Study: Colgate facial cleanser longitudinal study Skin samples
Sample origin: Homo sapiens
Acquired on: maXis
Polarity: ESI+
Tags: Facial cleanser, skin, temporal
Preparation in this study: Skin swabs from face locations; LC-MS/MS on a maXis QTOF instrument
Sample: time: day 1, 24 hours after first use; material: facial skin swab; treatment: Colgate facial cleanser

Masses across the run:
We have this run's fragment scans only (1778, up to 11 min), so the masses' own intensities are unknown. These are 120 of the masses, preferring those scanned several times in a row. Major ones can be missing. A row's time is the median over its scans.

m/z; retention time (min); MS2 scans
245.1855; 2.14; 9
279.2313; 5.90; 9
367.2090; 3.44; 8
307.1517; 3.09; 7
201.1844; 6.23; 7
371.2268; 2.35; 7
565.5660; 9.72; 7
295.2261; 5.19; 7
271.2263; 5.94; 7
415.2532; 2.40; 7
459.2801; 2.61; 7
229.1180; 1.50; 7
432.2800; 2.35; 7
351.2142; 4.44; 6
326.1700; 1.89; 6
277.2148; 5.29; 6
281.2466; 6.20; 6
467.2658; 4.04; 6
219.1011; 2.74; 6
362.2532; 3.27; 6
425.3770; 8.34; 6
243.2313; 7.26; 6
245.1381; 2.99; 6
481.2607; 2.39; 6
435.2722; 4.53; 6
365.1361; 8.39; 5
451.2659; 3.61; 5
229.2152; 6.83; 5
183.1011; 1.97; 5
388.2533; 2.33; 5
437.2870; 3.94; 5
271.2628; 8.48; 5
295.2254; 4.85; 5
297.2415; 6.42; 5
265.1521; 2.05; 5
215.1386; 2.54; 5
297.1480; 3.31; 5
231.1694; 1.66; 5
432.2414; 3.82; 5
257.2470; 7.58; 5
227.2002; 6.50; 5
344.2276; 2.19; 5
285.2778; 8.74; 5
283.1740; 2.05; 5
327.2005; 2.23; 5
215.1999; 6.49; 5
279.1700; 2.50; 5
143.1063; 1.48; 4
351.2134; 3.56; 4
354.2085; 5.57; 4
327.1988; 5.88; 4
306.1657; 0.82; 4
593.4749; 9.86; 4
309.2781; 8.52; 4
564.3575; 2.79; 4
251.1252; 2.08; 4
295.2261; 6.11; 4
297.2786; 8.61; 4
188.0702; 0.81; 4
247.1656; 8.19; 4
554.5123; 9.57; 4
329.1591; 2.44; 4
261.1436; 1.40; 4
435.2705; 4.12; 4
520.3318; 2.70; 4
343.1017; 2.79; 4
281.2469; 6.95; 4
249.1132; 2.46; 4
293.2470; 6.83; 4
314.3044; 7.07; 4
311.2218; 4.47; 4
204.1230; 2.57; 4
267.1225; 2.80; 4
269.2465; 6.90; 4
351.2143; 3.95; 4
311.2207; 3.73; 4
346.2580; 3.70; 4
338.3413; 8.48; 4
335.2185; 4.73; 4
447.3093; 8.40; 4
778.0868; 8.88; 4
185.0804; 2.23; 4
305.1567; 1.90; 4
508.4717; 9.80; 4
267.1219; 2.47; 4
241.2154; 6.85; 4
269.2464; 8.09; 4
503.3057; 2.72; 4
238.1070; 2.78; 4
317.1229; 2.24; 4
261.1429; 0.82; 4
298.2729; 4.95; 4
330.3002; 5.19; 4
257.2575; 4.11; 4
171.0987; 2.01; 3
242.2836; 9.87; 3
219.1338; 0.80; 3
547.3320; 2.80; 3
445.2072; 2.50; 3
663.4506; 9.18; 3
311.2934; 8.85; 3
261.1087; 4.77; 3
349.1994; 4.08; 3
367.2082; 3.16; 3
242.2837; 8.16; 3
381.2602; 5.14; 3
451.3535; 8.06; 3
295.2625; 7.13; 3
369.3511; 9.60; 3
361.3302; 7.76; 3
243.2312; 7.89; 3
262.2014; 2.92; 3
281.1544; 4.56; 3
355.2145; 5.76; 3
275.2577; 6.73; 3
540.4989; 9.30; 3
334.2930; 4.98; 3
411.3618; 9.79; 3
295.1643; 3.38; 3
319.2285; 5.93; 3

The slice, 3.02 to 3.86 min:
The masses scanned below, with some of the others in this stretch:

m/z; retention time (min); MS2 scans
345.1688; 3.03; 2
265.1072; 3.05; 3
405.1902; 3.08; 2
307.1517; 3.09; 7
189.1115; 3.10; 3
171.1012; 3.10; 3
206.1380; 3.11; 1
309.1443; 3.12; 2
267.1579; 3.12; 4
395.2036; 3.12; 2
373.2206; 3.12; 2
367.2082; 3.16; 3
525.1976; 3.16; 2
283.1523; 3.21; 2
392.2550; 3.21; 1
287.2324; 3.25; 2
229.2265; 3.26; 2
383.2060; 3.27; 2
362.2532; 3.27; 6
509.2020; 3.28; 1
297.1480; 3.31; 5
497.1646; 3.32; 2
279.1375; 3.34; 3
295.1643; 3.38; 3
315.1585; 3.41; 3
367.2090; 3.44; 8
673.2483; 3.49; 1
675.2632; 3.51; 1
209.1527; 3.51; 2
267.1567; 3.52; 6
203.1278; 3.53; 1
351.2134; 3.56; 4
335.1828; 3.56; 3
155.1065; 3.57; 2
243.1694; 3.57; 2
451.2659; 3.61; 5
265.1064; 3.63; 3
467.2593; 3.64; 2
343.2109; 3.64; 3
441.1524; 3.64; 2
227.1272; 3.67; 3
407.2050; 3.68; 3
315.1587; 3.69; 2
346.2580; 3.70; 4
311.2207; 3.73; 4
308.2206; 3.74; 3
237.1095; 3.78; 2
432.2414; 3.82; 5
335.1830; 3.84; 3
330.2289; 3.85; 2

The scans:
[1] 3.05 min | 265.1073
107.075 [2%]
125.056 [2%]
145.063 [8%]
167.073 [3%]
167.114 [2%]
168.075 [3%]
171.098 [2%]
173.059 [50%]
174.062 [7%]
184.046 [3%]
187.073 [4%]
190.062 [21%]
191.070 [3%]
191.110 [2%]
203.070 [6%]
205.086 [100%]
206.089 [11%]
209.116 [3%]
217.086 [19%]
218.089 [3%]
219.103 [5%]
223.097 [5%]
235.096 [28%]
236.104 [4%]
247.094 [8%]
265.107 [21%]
Ion formula C14H17O5+; adduct and structure open.
Fragment ions: m/z 173.059 C11H9O2+ | m/z 203.070 C12H11O3+ | m/z 205.086 C12H13O3+ | m/z 217.086 C13H13O3+ | m/z 219.103 C13H15O3+ | m/z 223.097 C12H15O4+ | m/z 235.096 C13H15O4+ | m/z 265.107 precursor

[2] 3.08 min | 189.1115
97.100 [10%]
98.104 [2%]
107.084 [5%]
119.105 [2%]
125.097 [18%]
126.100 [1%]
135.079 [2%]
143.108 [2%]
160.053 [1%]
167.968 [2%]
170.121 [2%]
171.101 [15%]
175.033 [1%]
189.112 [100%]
C9H16O4, seen as [M+H]+. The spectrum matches Azelaic acid, C(CCCCCCC(=O)O)C(=O)O (MSI level 2). Compound class: Lipids and lipid-like molecules / Fatty Acyls.
Fragment ions: m/z 97.100 C7H13+ | m/z 135.079 C9H11O+ | m/z 143.108 C8H15O2+ | m/z 171.101 C9H15O3+ | m/z 189.112 precursor

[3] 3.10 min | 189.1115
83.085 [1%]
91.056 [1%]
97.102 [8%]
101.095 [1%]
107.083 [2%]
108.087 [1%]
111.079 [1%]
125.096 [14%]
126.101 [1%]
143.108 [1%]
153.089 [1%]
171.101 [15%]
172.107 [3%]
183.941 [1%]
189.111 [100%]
[M+H]+ of Azelaic acid (C9H16O4); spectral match. O=C(O)CCCCCCCC(=O)O Lipid shorthand: FA 9:1;O2. Compound class: Lipids and lipid-like molecules / Fatty Acyls.
Fragment ions: m/z 83.085 C6H11+ | m/z 97.102 C7H13+ | m/z 101.095 C6H13O+ | m/z 111.079 C7H11O+ | m/z 125.096 C8H13O+ | m/z 143.108 C8H15O2+ | m/z 171.101 C9H15O3+ | m/z 189.111 precursor

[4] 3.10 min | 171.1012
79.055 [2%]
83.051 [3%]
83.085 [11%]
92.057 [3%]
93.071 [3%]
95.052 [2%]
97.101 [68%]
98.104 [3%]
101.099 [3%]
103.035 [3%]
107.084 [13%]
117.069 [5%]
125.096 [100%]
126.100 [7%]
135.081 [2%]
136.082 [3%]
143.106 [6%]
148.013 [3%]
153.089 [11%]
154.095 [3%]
Appears at about the same time as scan 2, and the two masses fit one molecule, C9H16O4, as [M+H]+ there and [M+H-H2O]+ here. That would make the ion C9H15O3+.
Fragment ions: m/z 83.085 C6H11+ | m/z 97.101 C7H13+ | m/z 107.084 C8H11+ | m/z 117.069 C9H9+ | m/z 125.096 C8H13O+ | m/z 143.106 C8H15O2+

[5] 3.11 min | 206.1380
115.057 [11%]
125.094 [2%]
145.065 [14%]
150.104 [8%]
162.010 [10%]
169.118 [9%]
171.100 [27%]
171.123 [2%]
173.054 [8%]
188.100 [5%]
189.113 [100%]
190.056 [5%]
Elutes with scan 2, and together they fit one molecule, C9H16O4, as [M+H]+ there and [M+NH4]+ here. [M+NH4]+ of C9H16O4, probably Azelaic acid, O=C(O)CCCCCCCC(=O)O. Likely class: Fatty Acyls. This scan alone may not settle the call.
Fragment ions: m/z 171.100 C9H15O3+ | m/z 189.113 C9H17O4+
Chance of each structure for C9H16O4 [M+NH4]+: 0.80 Azelaic acid, O=C(O)CCCCCCCC(=O)O | 0.20 other

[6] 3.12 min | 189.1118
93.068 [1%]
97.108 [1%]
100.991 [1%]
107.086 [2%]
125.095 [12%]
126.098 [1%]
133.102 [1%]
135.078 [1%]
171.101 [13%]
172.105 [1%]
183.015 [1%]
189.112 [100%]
C9H17O4+; most likely C9H16O4 as [M+H]+. No structure assigned.
Fragment ions: m/z 107.086 C8H11+ | m/z 125.095 C8H13O+ | m/z 171.101 C9H15O3+ | m/z 189.112 precursor
Chance of each structure for C9H16O4 [M+H]+: 0.16 Azelaic acid, O=C(O)CCCCCCCC(=O)O | 0.84 other

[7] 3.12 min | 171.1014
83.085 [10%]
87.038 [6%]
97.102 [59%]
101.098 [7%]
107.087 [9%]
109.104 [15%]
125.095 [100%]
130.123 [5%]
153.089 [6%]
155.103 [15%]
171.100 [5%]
Comes out with scan 2, and together they fit one molecule, C9H16O4, as [M+H]+ there and [M+H-H2O]+ here. That would make the ion C9H15O3+.
Fragment ions: m/z 83.085 C6H11+ | m/z 97.102 C7H13+ | m/z 125.095 C8H13O+ | m/z 153.089 C9H13O2+ | m/z 171.100 precursor
Chance of each structure for C9H14O3 [M+H]+: 0.05 3-butyl-3-methyloxolane-2,5-dione, CCCCC1(C)CC(=O)OC1=O | 0.05 3,3,4,4-tetramethyloxane-2,6-dione, CC1(C)CC(=O)OC(=O)C1(C)C | 0.03 3-methyl-3-propyloxane-2,6-dione, CCCC1(C)CCC(=O)OC1=O | 0.87 other

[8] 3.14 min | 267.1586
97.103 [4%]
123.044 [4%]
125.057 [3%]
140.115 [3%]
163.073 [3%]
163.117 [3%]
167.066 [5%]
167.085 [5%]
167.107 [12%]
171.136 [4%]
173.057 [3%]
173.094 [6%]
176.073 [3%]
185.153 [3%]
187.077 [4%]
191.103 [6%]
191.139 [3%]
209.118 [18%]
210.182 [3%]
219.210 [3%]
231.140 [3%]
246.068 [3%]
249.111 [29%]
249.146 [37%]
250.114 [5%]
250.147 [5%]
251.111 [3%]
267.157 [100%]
C15H23O4+; most likely C15H22O4 as [M+H]+. No structure assigned.
Fragment ions: m/z 123.044 C7H7O2+ | m/z 167.085 C13H11+ | m/z 167.107 C10H15O2+ | m/z 185.153 C11H21O2+ | m/z 209.118 C12H17O3+ | m/z 249.146 C15H21O3+ | m/z 267.157 precursor
Chance of each structure for C15H22O4 [M+H]+: 0.38 CC1=COC2OC3(C)CCC4C(C)CCC1C24OO3 | 0.62 other

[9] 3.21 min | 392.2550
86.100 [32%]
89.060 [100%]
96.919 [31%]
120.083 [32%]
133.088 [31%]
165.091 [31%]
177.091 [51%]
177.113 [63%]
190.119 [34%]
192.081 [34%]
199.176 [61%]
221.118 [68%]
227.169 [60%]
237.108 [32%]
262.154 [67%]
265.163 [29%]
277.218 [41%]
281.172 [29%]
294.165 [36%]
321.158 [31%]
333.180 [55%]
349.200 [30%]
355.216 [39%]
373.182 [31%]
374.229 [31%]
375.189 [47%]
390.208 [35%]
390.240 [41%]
Best ion formula, uncertain: C21H34N3O4+. This scan alone may not settle the call.

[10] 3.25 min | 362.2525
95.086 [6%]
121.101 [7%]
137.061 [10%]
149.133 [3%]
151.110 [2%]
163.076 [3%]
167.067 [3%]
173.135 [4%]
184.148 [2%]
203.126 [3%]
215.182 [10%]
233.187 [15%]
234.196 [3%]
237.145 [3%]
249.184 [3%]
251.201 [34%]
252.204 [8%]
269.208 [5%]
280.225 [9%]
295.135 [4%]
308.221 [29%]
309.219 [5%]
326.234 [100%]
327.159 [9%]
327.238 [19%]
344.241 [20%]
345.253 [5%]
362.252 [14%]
C18H36NO6+; most likely C18H35NO6 as [M+H]+. No structure assigned. Likely class: Carboxylic acids and derivatives.
Fragment ions: m/z 95.086 C7H11+ | m/z 121.101 C9H13+ | m/z 137.061 C8H9O2+ | m/z 251.201 C16H27O2+ | m/z 280.225 C17H30NO2+ | m/z 308.221 C18H30NO3+ | m/z 326.234 C18H32NO4+ | m/z 344.241 C18H34NO5+ | m/z 362.252 precursor
Chance of each structure for C18H35NO6 [M+H]+: 0.17 O=C(O)CNC(=O)CCCCCCCC(O)C(O)CCCCCCO (in silico) | 0.83 other

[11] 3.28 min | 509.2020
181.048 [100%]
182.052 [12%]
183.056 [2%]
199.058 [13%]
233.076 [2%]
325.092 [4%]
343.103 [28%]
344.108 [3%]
C25H33O11+; most likely C25H32O11 as [M+H]+. No structure assigned. Likely class: Tannins.
Fragment ions: m/z 181.048 C9H9O4+ | m/z 199.058 C9H11O5+ | m/z 343.103 C15H19O9+

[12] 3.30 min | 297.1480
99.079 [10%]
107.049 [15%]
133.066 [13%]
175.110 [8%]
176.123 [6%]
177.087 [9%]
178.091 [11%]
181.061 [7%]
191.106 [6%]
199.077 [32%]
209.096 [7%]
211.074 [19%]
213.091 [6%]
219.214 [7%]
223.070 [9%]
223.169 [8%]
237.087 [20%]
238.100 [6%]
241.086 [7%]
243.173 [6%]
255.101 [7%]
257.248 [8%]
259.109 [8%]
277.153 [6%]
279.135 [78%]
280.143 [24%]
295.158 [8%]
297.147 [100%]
Ion formula C19H21O3+; adduct and structure open.
Fragment ions: m/z 107.049 C7H7O+ | m/z 133.066 C9H9O+ | m/z 191.106 C12H15O2+ | m/z 209.096 C15H13O+ | m/z 211.074 C14H11O2+ | m/z 213.091 C14H13O2+ | m/z 241.086 C15H13O3+ | m/z 255.101 C16H15O3+ | m/z 279.135 C19H19O2+ | m/z 297.147 precursor
Chance of each structure for C19H20O3 [M+H]+: 0.07 CC1CC2=C(O1)C(=O)c1c(ccc3c1CCCC3(C)C)C2=O | 0.07 CC1=COC2c3ccc4c(c3C(=O)C(=O)C12)CCCC4(C)C | 0.07 Cryptotanshinone, CC1COC2=C1C(=O)C(=O)c1c2ccc2c1CCCC2(C)C | 0.79 other

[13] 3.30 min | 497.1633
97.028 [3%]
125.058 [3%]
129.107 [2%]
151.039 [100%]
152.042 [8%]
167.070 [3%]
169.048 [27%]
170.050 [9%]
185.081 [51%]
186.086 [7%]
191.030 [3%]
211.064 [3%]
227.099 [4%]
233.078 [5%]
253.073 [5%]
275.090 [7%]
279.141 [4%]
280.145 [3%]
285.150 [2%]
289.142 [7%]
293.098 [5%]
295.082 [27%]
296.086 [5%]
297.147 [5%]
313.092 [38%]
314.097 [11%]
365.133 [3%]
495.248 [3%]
C23H29O12+; most likely C23H28O12 as [M+H]+. No structure assigned. Likely class: Tannins.
Fragment ions: m/z 151.039 C8H7O3+ | m/z 169.048 C8H9O4+ | m/z 185.081 C9H13O4+ | m/z 275.090 C15H15O5+ | m/z 289.142 C17H21O4+ | m/z 295.082 C14H15O7+ | m/z 297.147 C19H21O3+ | m/z 313.092 C14H17O8+
Chance of each structure for C23H28O12 [M+H]+: 0.44 COc1cc(C(=O)OCC2OC(Oc3cc(OC)c(OC)c(OC)c3)C(O)C(O)C2O)ccc1O | 0.56 other

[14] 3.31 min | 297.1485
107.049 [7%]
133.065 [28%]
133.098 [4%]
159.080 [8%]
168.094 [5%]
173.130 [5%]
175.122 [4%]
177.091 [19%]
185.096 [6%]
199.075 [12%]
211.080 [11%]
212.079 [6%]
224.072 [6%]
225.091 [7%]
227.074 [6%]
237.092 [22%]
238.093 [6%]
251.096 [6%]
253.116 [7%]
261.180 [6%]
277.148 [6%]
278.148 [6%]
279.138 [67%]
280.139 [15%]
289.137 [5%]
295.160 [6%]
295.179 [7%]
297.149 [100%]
Ion formula C19H21O3+; adduct and structure open.
Fragment ions: m/z 107.049 C7H7O+ | m/z 133.065 C9H9O+ | m/z 159.080 C11H11O+ | m/z 177.091 C11H13O2+ | m/z 185.096 C13H13O+ | m/z 199.075 C13H11O2+ | m/z 225.091 C15H13O2+ | m/z 237.092 C16H13O2+ | m/z 279.138 C19H19O2+ | m/z 297.149 precursor
Chance of each structure for C19H20O3 [M+H]+: 0.10 Cryptotanshinone, CC1COC2=C1C(=O)C(=O)c1c2ccc2c1CCCC2(C)C | 0.07 acerogenin C, O=C1CCCCc2ccc(O)c(c2)Oc2ccc(cc2)CC1 | 0.83 other

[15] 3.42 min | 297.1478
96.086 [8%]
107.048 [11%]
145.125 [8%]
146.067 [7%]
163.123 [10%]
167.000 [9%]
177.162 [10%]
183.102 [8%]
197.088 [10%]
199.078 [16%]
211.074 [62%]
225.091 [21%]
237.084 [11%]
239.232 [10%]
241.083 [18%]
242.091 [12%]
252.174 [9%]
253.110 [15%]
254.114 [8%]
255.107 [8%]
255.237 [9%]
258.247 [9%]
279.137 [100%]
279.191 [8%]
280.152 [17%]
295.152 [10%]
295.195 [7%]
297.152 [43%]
Ion formula C19H21O3+; adduct and structure open.
Fragment ions: m/z 107.048 C7H7O+ | m/z 183.102 C10H15O3+ | m/z 211.074 C14H11O2+ | m/z 225.091 C15H13O2+ | m/z 279.137 C19H19O2+
Chance of each structure for C19H20O3 [M+H]+: 0.11 Cryptotanshinone, CC1COC2=C1C(=O)C(=O)c1c2ccc2c1CCCC2(C)C | 0.10 CC1CC2=C(O1)c1ccc3c(c1C(=O)C2=O)CCCC3(C)C | 0.79 other

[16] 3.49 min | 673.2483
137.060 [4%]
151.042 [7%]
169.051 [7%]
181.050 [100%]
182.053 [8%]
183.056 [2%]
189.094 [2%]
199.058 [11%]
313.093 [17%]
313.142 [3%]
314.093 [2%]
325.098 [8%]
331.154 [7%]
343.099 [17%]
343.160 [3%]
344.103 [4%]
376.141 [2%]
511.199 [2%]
Best ion formula, uncertain: C34H41O14+. Likely class: Tannins.
Fragment ions: m/z 169.051 C8H9O4+ | m/z 181.050 C9H9O4+ | m/z 313.093 C14H17O8+ | m/z 331.154 C19H23O5+ | m/z 343.099 C15H19O9+

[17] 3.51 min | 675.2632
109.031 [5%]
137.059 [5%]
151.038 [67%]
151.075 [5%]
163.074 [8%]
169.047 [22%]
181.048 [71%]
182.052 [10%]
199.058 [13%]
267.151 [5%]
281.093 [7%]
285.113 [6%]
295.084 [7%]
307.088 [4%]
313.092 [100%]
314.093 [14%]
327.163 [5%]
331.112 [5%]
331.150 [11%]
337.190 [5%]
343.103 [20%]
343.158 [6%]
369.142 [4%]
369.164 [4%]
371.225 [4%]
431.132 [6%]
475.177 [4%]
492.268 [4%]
Tentatively COc1cc(CC(CO)C(CO)Cc2ccc(OC3OC(COC(=O)c4ccc(O)c(OC)c4)C(O)C(O)C3O)c(OC)c2)ccc1O or a related isomer (C34H42O14, [M+H]+). Likely class: Lignan glycosides.
Fragment ions: m/z 137.059 C8H9O2+ | m/z 151.038 C8H7O3+ | m/z 151.075 C9H11O2+ | m/z 163.074 C10H11O2+ | m/z 181.048 C9H9O4+ | m/z 199.058 C9H11O5+ | m/z 281.093 C21H13O+ | m/z 285.113 C17H17O4+ | m/z 307.088 C8H19O12+ | m/z 313.092 C14H17O8+ | m/z 327.163 C13H27O9+ | m/z 331.112 C25H15O+ | m/z 331.150 C26H19+ | m/z 343.103 C15H19O9+ | m/z 343.158 C13H27O10+ | m/z 369.164 C29H21+ | m/z 431.132 C22H23O9+ | m/z 475.177 C21H31O12+

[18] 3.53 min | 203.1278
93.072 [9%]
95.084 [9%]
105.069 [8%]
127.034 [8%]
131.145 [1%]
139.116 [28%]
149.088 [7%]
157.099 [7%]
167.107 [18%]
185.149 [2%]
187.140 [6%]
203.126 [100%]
Ion formula C10H19O4+; adduct and structure open.

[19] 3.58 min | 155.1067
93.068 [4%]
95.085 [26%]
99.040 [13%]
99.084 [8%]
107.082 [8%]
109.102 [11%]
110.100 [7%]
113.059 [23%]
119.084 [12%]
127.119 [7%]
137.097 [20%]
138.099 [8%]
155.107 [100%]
C9H15O2+; most likely C9H14O2 as [M+H]+. No structure assigned.
Fragment ions: m/z 95.085 C7H11+ | m/z 109.102 C8H13+ | m/z 113.059 C6H9O2+ | m/z 119.084 C9H11+ | m/z 137.097 C9H13O+ | m/z 155.107 precursor

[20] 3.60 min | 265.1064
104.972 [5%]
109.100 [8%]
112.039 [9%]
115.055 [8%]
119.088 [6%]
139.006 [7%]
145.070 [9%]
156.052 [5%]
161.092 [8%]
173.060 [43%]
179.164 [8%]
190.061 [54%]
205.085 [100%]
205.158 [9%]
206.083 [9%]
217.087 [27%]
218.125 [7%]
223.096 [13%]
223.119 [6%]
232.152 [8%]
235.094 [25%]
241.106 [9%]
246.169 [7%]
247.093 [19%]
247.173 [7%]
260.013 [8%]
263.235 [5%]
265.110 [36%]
Ion formula C14H17O5+; adduct and structure open.
Fragment ions: m/z 109.100 C8H13+ | m/z 115.055 C9H7+ | m/z 173.060 C11H9O2+ | m/z 205.085 C12H13O3+ | m/z 217.087 C13H13O3+ | m/z 223.096 C12H15O4+ | m/z 265.110 precursor

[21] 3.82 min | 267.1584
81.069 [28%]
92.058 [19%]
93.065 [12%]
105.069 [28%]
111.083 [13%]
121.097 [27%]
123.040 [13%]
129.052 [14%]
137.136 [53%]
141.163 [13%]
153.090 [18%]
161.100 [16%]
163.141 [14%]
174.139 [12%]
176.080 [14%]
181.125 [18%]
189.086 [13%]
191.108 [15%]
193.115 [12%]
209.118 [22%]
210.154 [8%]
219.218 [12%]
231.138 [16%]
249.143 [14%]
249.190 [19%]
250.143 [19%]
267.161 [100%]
Mass differences fit 2 H2O to 231.138. Low-mass fragments fit 141.163 C10H21+.

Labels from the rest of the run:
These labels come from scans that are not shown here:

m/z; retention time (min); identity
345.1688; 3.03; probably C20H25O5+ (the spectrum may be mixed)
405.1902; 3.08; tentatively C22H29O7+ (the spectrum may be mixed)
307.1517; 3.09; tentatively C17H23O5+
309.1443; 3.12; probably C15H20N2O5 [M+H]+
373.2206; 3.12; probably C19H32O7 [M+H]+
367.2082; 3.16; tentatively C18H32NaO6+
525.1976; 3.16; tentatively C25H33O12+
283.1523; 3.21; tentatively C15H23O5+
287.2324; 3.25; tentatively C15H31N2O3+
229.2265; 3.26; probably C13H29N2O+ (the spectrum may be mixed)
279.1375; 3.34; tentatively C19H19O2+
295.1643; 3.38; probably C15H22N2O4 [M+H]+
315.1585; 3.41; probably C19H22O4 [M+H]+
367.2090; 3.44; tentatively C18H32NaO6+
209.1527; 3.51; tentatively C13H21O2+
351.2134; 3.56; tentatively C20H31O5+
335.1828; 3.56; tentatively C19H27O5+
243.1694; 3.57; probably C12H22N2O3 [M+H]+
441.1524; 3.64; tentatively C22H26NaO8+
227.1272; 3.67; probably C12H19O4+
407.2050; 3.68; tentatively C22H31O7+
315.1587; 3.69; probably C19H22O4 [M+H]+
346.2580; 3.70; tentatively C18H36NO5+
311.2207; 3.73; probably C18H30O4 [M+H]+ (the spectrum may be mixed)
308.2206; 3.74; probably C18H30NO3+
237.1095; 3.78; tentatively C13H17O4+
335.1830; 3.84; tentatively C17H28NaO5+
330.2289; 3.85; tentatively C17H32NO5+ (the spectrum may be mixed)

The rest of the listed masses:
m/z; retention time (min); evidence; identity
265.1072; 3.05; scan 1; C14H17O5+
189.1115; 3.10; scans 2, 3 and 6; putatively Azelaic acid, C9H16O4 [M+H]+
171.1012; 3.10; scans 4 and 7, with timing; probably [M+H-H2O]+ of the molecule that gives 189.1115 (putatively Azelaic acid)
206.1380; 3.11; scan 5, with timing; probably [M+NH4]+ of the molecule that gives 189.1115 (putatively Azelaic acid)
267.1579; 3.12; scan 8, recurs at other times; probably C15H22O4 [M+H]+ (perhaps background, or a peak's tail)
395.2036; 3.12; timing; probably [M+Na]+ of the molecule that gives 373.2206 (C19H32O7)
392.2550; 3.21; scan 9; tentatively C21H34N3O4+
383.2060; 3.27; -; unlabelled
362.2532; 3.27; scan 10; probably C18H35NO6 [M+H]+
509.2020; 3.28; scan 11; probably C25H32O11 [M+H]+
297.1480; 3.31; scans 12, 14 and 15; C19H21O3+
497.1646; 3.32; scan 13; probably C23H28O12 [M+H]+
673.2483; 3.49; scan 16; tentatively C34H41O14+
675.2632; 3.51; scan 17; tentatively COc1cc(CC(CO)C(CO)Cc2ccc(OC3OC(COC(=O)c4ccc(O)c(OC)c4)C(O)C(O)C3O)c(OC)c2)ccc1O or an isomer, C34H42O14 [M+H]+
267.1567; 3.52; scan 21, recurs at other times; unlabelled (perhaps background, or a peak's tail)
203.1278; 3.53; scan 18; probably C10H19O4+
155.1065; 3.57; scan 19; probably C9H14O2 [M+H]+
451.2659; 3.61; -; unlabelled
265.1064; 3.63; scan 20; C14H17O5+
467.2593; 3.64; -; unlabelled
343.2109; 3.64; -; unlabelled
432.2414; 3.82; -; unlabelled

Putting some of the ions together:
- At 3.10 min, 3 masses probably come from one molecule, putatively Azelaic acid (C9H16O4): 189.1115 [M+H]+, 206.1380 [M+NH4]+ and 171.1012 [M+H-H2O]+.
- At 3.12 min, 2 masses probably come from one molecule, C19H32O7: 373.2206 [M+H]+ and 395.2036 [M+Na]+.